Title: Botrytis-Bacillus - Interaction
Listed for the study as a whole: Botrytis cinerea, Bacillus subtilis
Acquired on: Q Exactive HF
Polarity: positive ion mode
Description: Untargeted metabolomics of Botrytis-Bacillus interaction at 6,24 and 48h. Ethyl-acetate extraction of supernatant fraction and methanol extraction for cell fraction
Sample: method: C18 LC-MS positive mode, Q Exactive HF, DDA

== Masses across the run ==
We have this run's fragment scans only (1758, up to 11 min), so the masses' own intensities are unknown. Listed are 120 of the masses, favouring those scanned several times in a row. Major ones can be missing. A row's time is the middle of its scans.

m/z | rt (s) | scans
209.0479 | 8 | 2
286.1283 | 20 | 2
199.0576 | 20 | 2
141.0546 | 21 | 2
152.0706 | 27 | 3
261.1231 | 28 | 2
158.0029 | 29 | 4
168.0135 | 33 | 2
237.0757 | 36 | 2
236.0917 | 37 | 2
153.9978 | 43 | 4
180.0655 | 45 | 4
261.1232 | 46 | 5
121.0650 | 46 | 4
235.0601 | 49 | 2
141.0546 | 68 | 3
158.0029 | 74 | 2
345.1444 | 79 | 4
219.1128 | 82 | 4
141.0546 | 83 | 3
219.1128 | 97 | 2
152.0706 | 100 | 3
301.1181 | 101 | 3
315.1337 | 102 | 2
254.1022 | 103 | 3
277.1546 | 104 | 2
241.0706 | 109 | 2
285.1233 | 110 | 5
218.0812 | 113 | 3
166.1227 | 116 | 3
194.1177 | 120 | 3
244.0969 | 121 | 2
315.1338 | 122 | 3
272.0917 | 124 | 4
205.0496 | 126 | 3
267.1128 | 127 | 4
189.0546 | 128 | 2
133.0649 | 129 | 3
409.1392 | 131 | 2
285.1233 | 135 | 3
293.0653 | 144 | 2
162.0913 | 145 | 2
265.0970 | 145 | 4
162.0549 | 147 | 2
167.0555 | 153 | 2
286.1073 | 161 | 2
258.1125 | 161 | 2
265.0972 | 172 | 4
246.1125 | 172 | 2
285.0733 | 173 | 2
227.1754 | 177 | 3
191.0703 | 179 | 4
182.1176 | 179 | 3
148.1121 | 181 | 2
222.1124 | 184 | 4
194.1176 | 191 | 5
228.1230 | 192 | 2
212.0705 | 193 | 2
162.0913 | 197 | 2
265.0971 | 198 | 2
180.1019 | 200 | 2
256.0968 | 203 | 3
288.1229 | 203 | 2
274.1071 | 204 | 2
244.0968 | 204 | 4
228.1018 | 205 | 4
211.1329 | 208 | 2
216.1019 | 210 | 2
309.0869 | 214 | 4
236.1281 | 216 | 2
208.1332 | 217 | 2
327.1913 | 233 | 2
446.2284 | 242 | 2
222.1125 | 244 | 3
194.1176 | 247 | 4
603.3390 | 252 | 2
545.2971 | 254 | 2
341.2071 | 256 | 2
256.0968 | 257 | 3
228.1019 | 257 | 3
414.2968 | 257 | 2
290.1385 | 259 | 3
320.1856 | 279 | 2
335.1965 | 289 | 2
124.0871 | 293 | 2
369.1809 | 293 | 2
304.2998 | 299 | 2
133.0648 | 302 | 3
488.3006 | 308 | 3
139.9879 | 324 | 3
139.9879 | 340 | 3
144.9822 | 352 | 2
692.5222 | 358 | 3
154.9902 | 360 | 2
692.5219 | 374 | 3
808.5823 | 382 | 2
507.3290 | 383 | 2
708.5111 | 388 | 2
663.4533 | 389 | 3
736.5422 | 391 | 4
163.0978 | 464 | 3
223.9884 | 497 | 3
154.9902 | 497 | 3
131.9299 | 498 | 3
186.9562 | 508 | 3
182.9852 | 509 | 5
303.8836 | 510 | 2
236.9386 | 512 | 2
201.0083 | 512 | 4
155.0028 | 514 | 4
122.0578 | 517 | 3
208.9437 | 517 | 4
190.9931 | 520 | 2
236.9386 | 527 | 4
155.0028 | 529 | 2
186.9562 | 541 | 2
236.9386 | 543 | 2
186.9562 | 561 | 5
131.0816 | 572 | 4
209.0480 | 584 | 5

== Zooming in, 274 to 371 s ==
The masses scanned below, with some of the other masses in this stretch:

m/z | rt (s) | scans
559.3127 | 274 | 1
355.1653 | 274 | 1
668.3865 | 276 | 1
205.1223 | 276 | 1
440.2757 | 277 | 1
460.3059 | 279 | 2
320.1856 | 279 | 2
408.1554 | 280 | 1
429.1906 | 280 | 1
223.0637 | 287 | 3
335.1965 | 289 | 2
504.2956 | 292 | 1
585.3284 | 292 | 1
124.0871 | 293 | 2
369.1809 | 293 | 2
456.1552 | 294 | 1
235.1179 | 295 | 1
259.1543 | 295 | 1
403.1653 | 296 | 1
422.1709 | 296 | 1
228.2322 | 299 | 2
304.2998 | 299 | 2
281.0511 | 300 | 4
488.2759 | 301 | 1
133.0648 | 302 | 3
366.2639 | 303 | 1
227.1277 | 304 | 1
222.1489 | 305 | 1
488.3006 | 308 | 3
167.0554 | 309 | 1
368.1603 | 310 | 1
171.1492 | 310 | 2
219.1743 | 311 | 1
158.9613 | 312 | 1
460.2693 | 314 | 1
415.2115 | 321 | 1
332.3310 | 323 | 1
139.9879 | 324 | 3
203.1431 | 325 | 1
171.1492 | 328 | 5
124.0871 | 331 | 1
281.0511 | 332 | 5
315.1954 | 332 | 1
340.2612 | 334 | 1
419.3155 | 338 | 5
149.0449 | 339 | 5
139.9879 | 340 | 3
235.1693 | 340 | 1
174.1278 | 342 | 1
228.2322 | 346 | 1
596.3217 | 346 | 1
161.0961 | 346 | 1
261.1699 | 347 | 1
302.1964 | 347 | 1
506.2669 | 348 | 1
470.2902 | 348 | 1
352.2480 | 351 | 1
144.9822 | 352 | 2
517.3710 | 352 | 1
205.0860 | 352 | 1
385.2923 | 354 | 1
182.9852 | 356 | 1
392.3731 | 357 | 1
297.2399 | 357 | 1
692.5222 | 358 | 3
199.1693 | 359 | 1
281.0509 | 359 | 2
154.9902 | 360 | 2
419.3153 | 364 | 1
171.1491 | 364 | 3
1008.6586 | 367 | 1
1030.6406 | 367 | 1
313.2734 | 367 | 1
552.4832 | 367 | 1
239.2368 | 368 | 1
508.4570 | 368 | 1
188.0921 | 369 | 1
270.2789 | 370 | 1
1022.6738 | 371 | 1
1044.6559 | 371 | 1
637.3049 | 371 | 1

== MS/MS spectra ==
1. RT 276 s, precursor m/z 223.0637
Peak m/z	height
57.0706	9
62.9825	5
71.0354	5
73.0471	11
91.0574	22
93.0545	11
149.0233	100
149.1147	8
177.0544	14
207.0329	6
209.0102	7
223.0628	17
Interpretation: Likely calcium adduct ion: CaC10H15O3+. Confidence 0.57.

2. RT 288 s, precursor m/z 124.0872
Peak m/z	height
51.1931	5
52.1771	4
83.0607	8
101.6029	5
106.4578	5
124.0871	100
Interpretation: The ion is C6H10N3+. A better scan would help confirm this.

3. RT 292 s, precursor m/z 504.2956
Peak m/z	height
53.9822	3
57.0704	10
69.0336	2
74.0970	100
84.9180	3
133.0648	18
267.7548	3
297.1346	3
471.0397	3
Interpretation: Tentative formulas, best first: C28H42NO7+, score 0.83. If C28H42NO7+: peaks explained: 133.0648 C9H9O+, 57.0704 C4H9+. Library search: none.

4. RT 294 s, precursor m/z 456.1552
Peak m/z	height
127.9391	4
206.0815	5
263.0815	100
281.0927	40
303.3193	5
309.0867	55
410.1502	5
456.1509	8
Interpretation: Ion C26H22N3O5+, likely [M+H]+ of C26H21N3O5; structure open. Confidence 0.90.
Ranked candidates for C26H21N3O5 [M+H]+: O=C(NC(Cc1ccccc1)C(=O)O)c1cc2c([nH]c3ccccc32)c(-c2ccc(CO)o2)n1 (in silico) 0.21; not listed 0.79
Peaks: m/z 456.1509 C26H22N3O5+ (precursor); m/z 410.1502 C25H20N3O3+ loss of CH2O2; m/z 309.0867 C17H13N2O4+; m/z 281.0927 C16H13N2O3+; m/z 263.0815 C16H11N2O2+; m/z 206.0815 C11H12NO3+

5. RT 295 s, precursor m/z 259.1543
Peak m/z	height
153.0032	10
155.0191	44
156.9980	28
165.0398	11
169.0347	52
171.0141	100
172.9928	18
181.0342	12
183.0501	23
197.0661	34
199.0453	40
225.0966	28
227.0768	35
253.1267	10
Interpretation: Best ion formula, uncertain: C13H23O5+. Another ion of the same compound would help confirm this. Much of the strong signal is not assigned to this ion.

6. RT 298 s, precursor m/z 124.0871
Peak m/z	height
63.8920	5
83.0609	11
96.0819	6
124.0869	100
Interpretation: The ion is C6H10N3+.

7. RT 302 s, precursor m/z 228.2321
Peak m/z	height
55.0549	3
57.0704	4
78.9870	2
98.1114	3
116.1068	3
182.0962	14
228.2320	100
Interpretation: Ion C14H30NO+, likely [M+H]+ of C14H29NO; structure open.

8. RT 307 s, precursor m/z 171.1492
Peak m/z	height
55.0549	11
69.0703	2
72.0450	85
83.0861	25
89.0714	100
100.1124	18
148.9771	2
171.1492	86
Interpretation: Ion C9H19N2O+, likely [M+H]+ of C9H18N2O; structure open. Confidence 0.90.
Ranked candidates for C9H18N2O [M+H]+: 3-Cyclohexyl-1,1-dimethylurea, CN(C)C(=O)NC1CCCCC1 0.28; not listed 0.72
Peaks: m/z 171.1492 C9H19N2O+ (precursor); m/z 100.1124 C6H14N+ loss of C3H5NO; m/z 89.0714 C3H9N2O+ loss of C6H10; m/z 83.0861 C6H11+ loss of C3H8N2O; m/z 72.0450 C3H6NO+ loss of C6H13N; m/z 55.0549 C4H7+

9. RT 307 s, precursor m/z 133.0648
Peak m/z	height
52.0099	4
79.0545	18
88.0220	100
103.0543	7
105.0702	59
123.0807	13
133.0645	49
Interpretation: The ion is C9H9O+.

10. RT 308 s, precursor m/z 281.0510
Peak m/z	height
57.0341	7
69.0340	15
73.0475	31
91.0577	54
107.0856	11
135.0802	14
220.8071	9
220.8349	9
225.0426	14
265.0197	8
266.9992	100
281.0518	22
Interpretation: Likely siloxane background ion. Confidence 0.95.

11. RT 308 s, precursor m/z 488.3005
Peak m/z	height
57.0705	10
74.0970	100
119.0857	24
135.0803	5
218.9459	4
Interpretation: Tentative formulas, best first: C28H42NO6+, score 0.77. If C28H42NO6+: assigned product ions: 135.0803 C9H11O+, 119.0857 C9H11+, 74.0970 C4H12N+, 57.0705 C4H9+. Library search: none.

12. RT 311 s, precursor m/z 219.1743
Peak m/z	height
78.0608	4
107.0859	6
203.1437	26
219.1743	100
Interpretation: Ion C15H23O+, likely [M+H]+ of C15H22O; structure open. Confidence 0.71.
Ranked candidates for C15H22O [M+H]+: cyclopentadec-3-en-8-yn-1-one, O=C1CC=CCCCC#CCCCCCC1 0.19; 3-(4-tetracyclo[6.2.1.13,6.02,7]dodec-9-enyl)propan-1-ol, OCCCC1CC2CC1C1C3C=CC(C3)C21 0.05; not listed 0.76
Peaks: m/z 219.1743 C15H23O+ (precursor); m/z 203.1437 C14H19O+ loss of CH4; m/z 107.0859 C8H11+

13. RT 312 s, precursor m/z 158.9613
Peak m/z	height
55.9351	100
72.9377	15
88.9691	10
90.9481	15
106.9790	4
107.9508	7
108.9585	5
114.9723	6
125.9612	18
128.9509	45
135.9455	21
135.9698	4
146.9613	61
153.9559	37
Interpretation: Likely salt cluster ion. Confidence 0.80.

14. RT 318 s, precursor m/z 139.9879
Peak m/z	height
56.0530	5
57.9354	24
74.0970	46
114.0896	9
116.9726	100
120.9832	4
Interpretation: Likely inorganic or metal-containing ion. A better scan would help confirm this. Confidence 0.78.

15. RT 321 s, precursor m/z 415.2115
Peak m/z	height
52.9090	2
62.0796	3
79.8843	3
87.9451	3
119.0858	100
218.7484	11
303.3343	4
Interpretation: The ion is C24H31O6+. Confidence 0.96.
Peaks: m/z 119.0858 C9H11+

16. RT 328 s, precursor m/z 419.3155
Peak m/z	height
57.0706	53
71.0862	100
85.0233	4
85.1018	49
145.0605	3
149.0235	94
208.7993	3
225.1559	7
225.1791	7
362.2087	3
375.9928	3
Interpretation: Ion C26H43O4+, likely [M+H]+ of C26H42O4; structure open. Confidence 0.97. Likely class: Benzene and substituted derivatives.
Peaks: m/z 149.0235 C8H5O3+; m/z 85.1018 C6H13+; m/z 71.0862 C5H11+; m/z 57.0706 C4H9+

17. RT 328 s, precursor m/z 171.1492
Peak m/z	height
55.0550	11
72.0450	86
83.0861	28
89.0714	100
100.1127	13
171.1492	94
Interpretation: Ion C9H19N2O+, likely [M+H]+ of C9H18N2O; structure open. Confidence 0.90.
Ranked candidates for C9H18N2O [M+H]+: 3-Cyclohexyl-1,1-dimethylurea, CN(C)C(=O)NC1CCCCC1 0.28; not listed 0.72
Peaks: m/z 171.1492 C9H19N2O+ (precursor); m/z 100.1127 C6H14N+ loss of C3H5NO; m/z 89.0714 C3H9N2O+ loss of C6H10; m/z 83.0861 C6H11+ loss of C3H8N2O; m/z 72.0450 C3H6NO+ loss of C6H13N; m/z 55.0550 C4H7+

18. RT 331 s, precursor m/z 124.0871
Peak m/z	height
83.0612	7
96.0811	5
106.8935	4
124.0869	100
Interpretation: The ion is C6H10N3+.

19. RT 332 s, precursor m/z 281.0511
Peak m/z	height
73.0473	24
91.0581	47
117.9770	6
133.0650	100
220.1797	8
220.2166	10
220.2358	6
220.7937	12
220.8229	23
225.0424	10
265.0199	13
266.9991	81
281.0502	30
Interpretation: Likely siloxane background ion. Confidence 0.95.

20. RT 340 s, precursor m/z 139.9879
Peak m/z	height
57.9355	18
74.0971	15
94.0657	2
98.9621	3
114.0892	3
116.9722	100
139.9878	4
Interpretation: Likely inorganic or metal-containing ion. Confidence 0.80.

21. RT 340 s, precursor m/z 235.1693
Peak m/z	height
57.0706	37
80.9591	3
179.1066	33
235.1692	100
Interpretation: [M+H]+ of C15H22O2; probably 3,5-Ditert-butyl-4-hydroxybenzaldehyde, CC(C)(C)c1cc(C=O)cc(C(C)(C)C)c1O or a near isomer. Confidence 0.84.
Ranked candidates for C15H22O2 [M+H]+: 3,5-Ditert-butyl-4-hydroxybenzaldehyde, CC(C)(C)c1cc(C=O)cc(C(C)(C)C)c1O 0.48; 3,5-Di-tert-butylsalicylaldehyde, CC(C)(C)c1cc(C=O)c(O)c(C(C)(C)C)c1 0.13; 2-methylpropyl 4-tert-butylbenzoate, CC(C)COC(=O)c1ccc(C(C)(C)C)cc1 0.03; not listed 0.36
Peaks: m/z 235.1692 C15H23O2+ (precursor); m/z 179.1066 C11H15O2+ loss of C4H8; m/z 57.0706 C4H9+

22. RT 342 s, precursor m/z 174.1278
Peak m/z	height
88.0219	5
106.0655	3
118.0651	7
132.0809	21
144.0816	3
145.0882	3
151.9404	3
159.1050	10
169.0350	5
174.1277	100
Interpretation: Tentatively 2,2,4-Trimethyl-1,2-dihydroquinoline, CC1=CC(C)(C)Nc2ccccc21 (C12H15N, [M+H]+). Confidence 0.65. Likely class: Quinolines and derivatives.
Ranked candidates for C12H15N [M+H]+: 2,2,4-Trimethyl-1,2-dihydroquinoline, CC1=CC(C)(C)Nc2ccccc21 0.65; not listed 0.35
Peaks: m/z 174.1277 C12H16N+ (precursor); m/z 159.1050 C11H13N+•; m/z 145.0882 C10H11N+•; m/z 144.0816 C10H10N+ loss of C2H6; m/z 132.0809 C9H10N+ loss of C3H6; m/z 118.0651 C8H8N+ loss of C4H8; m/z 106.0655 C7H8N+ loss of C5H8

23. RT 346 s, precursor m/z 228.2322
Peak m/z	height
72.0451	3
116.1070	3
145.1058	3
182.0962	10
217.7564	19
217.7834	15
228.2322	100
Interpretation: Best ion formula, uncertain: C14H30NO+. A better scan would help confirm this.

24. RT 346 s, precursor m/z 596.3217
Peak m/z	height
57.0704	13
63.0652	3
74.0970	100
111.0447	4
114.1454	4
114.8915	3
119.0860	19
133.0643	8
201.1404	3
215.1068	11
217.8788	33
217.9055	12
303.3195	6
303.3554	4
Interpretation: Fragments with one fitting formula: 119.0860 C9H11+, 74.0970 C4H12N+, 57.0704 C4H9+. No formula scored well. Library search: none.

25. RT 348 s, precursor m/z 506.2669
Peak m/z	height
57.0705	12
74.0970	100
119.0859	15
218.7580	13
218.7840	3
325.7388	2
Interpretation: Fragments with one fitting formula: 119.0859 C9H11+, 74.0970 C4H12N+. Tentative formulas, best first: C27H41NO6P+, score 0.39. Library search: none.

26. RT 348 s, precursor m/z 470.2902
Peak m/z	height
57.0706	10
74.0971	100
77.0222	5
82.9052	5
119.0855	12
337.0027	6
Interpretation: Best ion formula, uncertain: C28H40NO5+. A better scan would help confirm this. Confidence 0.72.
Peaks: m/z 119.0855 C9H11+; m/z 74.0971 C4H12N+; m/z 57.0706 C4H9+

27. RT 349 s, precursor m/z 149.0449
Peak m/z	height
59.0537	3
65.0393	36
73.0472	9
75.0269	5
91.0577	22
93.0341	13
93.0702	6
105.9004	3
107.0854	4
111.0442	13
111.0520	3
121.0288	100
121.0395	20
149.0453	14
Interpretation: Fragments with one fitting formula: 121.0395 C6H5N2O+, 111.0442 C6H7O2+. No formula scored well. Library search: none.

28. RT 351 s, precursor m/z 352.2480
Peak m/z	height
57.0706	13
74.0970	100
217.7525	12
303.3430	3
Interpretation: Best ion formula, uncertain: C20H34NO4+. Confidence 0.73.
Peaks: m/z 74.0970 C4H12N+; m/z 57.0706 C4H9+

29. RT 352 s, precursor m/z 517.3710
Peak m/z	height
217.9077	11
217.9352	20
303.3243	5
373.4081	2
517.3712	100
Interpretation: The ion is C26H54NaO8+. Another ion of the same compound would help confirm this.

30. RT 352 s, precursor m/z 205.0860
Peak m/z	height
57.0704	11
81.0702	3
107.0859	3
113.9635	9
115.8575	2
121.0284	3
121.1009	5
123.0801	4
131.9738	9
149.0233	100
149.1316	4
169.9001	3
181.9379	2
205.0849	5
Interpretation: Likely Monobutyl phthalate, CCCCOC(=O)c1ccccc1C(=O)O (C12H14O4, [M+H-H2O]+). Confidence 0.71.
Ranked candidates for C12H14O4 [M+H-H2O]+: Monobutyl phthalate, CCCCOC(=O)c1ccccc1C(=O)O 0.71; not listed 0.29
Peaks: m/z 205.0849 C12H13O3+ (precursor); m/z 149.0233 C8H5O3+ from *C(=O)c1ccccc1C(=O)O; m/z 123.0801 C8H11O+ loss of C4H2O2; m/z 121.1009 C9H13+ loss of C3O3; m/z 57.0704 C4H9+ from *CCCC

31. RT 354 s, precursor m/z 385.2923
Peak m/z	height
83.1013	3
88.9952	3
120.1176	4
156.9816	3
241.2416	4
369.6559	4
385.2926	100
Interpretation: The ion is C20H42NaO5+. Another ion of the same compound would help confirm this.

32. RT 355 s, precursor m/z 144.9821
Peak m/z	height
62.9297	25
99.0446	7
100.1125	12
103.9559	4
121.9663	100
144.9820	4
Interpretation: Likely inorganic or metal-containing ion. Confidence 0.80.

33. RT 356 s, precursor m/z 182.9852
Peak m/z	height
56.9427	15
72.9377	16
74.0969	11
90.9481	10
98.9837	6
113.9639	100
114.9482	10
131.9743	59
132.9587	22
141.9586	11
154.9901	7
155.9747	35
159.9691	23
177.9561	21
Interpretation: Likely inorganic or metal-containing ion. Confidence 0.80.

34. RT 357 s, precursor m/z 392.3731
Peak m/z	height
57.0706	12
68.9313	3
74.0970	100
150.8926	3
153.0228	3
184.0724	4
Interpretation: Best ion formula, uncertain: C22H50NO4+. A better scan would help confirm this. Confidence 0.82.
Peaks: m/z 74.0970 C4H12N+; m/z 57.0706 C4H9+

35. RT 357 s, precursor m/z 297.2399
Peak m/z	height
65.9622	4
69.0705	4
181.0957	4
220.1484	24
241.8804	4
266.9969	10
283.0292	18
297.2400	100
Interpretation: Likely siloxane background ion. A better scan would help confirm this. Confidence 0.93.

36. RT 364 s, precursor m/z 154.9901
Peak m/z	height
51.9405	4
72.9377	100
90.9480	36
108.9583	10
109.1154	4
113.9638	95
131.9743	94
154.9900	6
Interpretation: Likely inorganic or metal-containing ion. Confidence 0.80.

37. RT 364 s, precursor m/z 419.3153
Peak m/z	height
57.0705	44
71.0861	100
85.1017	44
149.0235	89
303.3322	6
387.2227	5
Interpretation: Ion C26H43O4+, likely [M+H]+ of C26H42O4; structure open. Confidence 0.98. Likely class: Benzene and substituted derivatives.
Peaks: m/z 149.0235 C8H5O3+; m/z 85.1017 C6H13+; m/z 71.0861 C5H11+; m/z 57.0705 C4H9+

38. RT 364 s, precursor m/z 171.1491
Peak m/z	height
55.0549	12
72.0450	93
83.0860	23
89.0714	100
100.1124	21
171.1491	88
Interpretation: Ion C9H19N2O+, likely [M+H]+ of C9H18N2O; structure open. Confidence 0.90.
Ranked candidates for C9H18N2O [M+H]+: 3-Cyclohexyl-1,1-dimethylurea, CN(C)C(=O)NC1CCCCC1 0.28; not listed 0.72
Peaks: m/z 171.1491 C9H19N2O+ (precursor); m/z 100.1124 C6H14N+ loss of C3H5NO; m/z 89.0714 C3H9N2O+ loss of C6H10; m/z 83.0860 C6H11+ loss of C3H8N2O; m/z 72.0450 C3H6NO+ loss of C6H13N; m/z 55.0549 C4H7+

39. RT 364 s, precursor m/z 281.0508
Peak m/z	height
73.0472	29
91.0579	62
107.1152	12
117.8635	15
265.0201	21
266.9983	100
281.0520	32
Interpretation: Likely siloxane background ion. Confidence 0.95.

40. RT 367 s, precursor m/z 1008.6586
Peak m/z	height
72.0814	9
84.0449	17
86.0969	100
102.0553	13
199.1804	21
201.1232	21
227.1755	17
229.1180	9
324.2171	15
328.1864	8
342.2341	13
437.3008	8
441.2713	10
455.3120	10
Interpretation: Ion C51H90N7O13+, likely [M+H]+ of C51H89N7O13; structure open. Confidence 0.99. Likely class: Peptidomimetics.
Peaks: m/z 455.3120 C24H43N2O6+; m/z 437.3008 C24H41N2O5+; m/z 342.2341 C26H30+•; m/z 328.1864 C15H26N3O5+; m/z 324.2171 C18H30NO4+; m/z 229.1180 C10H17N2O4+; m/z 227.1755 C12H23N2O2+; m/z 201.1232 C9H17N2O3+; m/z 199.1804 C11H23N2O+; m/z 102.0553 C4H8NO2+; m/z 86.0969 C5H12N+; m/z 84.0449 C4H6NO+; m/z 72.0814 C4H10N+

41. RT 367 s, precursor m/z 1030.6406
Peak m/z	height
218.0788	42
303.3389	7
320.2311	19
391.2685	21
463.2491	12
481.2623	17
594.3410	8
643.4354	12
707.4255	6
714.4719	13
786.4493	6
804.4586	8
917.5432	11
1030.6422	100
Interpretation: Appears at about the same time as scan 40, and together they fit one molecule, C51H89N7O13, as [M+H]+ there and [M+Na]+ here. So this ion is probably C51H89N7NaO13+.
Ranked candidates for C51H89N7O13 [M+Na]+: Surfactin A, CC(C)CCCCCCCC1CC(=O)NC(CCC(=O)O)C(=O)NC(CC(C)C)C(=O)NC(CC(C)C)C(=O)NC(C(C)C)C(=O)NC(CC(=O)O)C(=O)NC(CC(C)C)C(=O)NC(CC(C)C)C(=O)O1 0.22; CCCCCCCCCCCCC1OC(=O)C(CC(C)C)NC(=O)C(CC(C)C)NC(=O)C(CC(=O)O)NC(=O)C(C(C)C)NC(=O)C(CC(C)C)NC(=O)C(C(C)C)NC(=O)C(CCC(=O)O)NC1=O 0.11; Gageostatin C, CCC(C)CC(C)CCCC=CC(=O)NC(CCC(=O)O)C(=O)NC(CC(C)C)C(=O)NC(CC(C)C)C(=O)NC(C(=O)NC(CC(=O)O)C(=O)NC(CC(C)C)C(=O)NC(CC(C)C)C(=O)O)C(C)C 0.10; CCC(C)CCCCCCC1CC(=O)NC(CCC(=O)O)C(=O)NC(CC(C)C)C(=O)NC(CC(C)C)C(=O)NC(C(C)C)C(=O)NC(CC(=O)O)C(=O)NC(CC(C)C)C(=O)NC(C(C)CC)C(=O)O1 0.06; CCC(C)CCCCCCC1CC(=O)NC(CCC(=O)O)C(=O)NC(CC(C)C)C(=O)NC(CC(C)C)C(=O)NC(C(C)C)C(=O)NC(CC(=O)O)C(=O)NC(CC(C)C)C(=O)NC(CC(C)C)C(=O)O1 0.06; not listed 0.45
Peaks: m/z 1030.6422 C51H89N7NaO13+ (precursor); m/z 917.5432 C44H76N7NaO12+•; m/z 643.4354 C40H60NaO5+; m/z 320.2311 C16H31N3NaO2+

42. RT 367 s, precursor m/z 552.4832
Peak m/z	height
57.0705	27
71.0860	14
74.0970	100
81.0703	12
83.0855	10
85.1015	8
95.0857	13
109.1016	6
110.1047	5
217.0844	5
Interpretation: Best ion formula, uncertain: C30H66NO7+. This spectrum alone may not be enough to confirm it. Confidence 0.71.
Peaks: m/z 109.1016 C8H13+; m/z 95.0857 C7H11+; m/z 85.1015 C6H13+; m/z 83.0855 C6H11+; m/z 81.0703 C6H9+; m/z 71.0860 C5H11+; m/z 57.0705 C4H9+

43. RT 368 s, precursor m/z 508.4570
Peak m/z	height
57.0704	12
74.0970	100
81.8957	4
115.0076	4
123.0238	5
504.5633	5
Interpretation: Fragments with one fitting formula: 74.0970 C4H12N+, 57.0704 C4H9+. No formula scored well. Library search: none.

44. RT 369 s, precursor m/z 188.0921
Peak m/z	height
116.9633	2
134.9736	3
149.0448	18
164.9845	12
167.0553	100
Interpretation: Likely siloxane background ion. Confidence 0.95.

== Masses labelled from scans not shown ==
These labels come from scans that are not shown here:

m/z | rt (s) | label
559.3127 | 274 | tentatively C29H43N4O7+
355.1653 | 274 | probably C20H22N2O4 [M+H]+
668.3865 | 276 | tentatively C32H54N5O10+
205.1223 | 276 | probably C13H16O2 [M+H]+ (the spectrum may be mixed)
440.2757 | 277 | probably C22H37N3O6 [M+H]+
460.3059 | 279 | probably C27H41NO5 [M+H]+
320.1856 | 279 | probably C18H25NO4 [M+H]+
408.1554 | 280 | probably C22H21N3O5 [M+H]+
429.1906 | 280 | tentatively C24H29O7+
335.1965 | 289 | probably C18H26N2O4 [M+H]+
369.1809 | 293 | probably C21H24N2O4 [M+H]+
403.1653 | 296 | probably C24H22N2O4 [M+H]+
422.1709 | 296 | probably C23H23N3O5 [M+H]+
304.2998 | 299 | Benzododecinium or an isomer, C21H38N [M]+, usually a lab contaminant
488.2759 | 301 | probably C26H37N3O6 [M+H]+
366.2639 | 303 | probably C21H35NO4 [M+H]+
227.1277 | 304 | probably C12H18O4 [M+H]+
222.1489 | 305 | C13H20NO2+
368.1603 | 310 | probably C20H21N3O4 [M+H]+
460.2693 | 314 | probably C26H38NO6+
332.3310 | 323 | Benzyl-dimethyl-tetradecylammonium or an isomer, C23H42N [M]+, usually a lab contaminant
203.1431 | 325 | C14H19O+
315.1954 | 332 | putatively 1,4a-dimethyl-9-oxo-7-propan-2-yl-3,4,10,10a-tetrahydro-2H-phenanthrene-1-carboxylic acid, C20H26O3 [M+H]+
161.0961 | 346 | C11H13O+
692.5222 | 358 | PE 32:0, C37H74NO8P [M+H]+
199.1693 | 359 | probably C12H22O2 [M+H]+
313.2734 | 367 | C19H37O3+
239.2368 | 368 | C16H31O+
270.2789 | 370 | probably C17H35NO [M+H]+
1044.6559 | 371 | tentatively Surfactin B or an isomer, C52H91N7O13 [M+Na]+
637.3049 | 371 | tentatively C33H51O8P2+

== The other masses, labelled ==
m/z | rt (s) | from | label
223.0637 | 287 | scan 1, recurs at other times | probably a calcium adduct ion (perhaps background, or a peak's tail)
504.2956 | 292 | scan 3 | unknown
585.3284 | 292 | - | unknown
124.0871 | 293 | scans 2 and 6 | probably C6H10N3+
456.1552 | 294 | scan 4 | probably C26H21N3O5 [M+H]+
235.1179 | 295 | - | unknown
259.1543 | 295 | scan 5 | tentatively C13H23O5+ (the spectrum may be mixed)
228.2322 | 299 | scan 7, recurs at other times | probably C14H29NO [M+H]+ (perhaps background, or a peak's tail)
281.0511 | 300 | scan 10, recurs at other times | probably a siloxane background ion (perhaps background, or a peak's tail)
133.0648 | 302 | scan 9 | probably C9H9O+
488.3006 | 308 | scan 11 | unknown
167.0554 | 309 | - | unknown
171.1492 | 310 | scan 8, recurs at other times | probably C9H18N2O [M+H]+ (perhaps background, or a peak's tail)
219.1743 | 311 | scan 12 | probably C15H22O [M+H]+
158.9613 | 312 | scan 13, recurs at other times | probably a salt cluster ion (perhaps background, or a peak's tail)
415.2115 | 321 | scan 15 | C24H31O6+
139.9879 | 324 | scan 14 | probably an inorganic or metal-containing ion
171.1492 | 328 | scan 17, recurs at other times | probably C9H18N2O [M+H]+ (perhaps background, or a peak's tail)
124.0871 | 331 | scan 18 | probably C6H10N3+
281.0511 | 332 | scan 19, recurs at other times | probably a siloxane background ion (perhaps background, or a peak's tail)
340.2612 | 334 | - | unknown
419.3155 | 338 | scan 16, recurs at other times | probably C26H42O4 [M+H]+ (perhaps background, or a peak's tail)
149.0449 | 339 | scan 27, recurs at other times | unknown (perhaps background, or a peak's tail)
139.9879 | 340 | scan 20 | probably an inorganic or metal-containing ion
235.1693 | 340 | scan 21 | likely 3,5-Ditert-butyl-4-hydroxybenzaldehyde or an isomer, C15H22O2 [M+H]+, usually a lab contaminant
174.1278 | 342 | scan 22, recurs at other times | tentatively 2,2,4-Trimethyl-1,2-dihydroquinoline, C12H15N [M+H]+, usually a lab contaminant (perhaps background, or a peak's tail)
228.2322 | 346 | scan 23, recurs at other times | tentatively C14H30NO+ (perhaps background, or a peak's tail)
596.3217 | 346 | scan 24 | unknown
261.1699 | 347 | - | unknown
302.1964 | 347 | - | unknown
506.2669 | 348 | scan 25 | unknown
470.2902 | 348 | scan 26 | tentatively C28H40NO5+
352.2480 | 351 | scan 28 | tentatively C20H34NO4+
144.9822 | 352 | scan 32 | probably an inorganic or metal-containing ion
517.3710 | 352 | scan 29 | probably C26H54NaO8+
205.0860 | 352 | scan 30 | likely Monobutyl phthalate, C12H14O4 [M+H-H2O]+, usually a lab contaminant
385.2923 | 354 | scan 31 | probably C20H42NaO5+
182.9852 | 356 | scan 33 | probably an inorganic or metal-containing ion
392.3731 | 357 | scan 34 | tentatively C22H50NO4+
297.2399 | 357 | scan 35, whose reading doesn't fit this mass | unknown
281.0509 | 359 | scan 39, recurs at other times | probably a siloxane background ion (perhaps background, or a peak's tail)
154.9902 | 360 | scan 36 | probably an inorganic or metal-containing ion
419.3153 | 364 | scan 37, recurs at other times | probably C26H42O4 [M+H]+ (perhaps background, or a peak's tail)
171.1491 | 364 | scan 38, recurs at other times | probably C9H18N2O [M+H]+ (perhaps background, or a peak's tail)
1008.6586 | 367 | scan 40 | probably C51H89N7O13 [M+H]+
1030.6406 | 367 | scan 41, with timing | probably [M+Na]+ of the molecule that gives 1008.6586 (C51H89N7O13)
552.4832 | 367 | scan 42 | tentatively C30H66NO7+
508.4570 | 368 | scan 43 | unknown
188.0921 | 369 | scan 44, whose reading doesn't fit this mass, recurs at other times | unknown (perhaps background, or a peak's tail)
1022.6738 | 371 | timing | probably [M+H]+ of the molecule that gives 1044.6559 (tentatively Surfactin B or an isomer)

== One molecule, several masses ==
- At 367 s, 2 masses probably come from one molecule, C51H89N7O13: 1008.6586 [M+H]+ and 1030.6406 [M+Na]+.
- At 371 s, 2 masses probably come from one molecule, tentatively Surfactin B or an isomer (C52H91N7O13): 1044.6559 [M+Na]+ and 1022.6738 [M+H]+.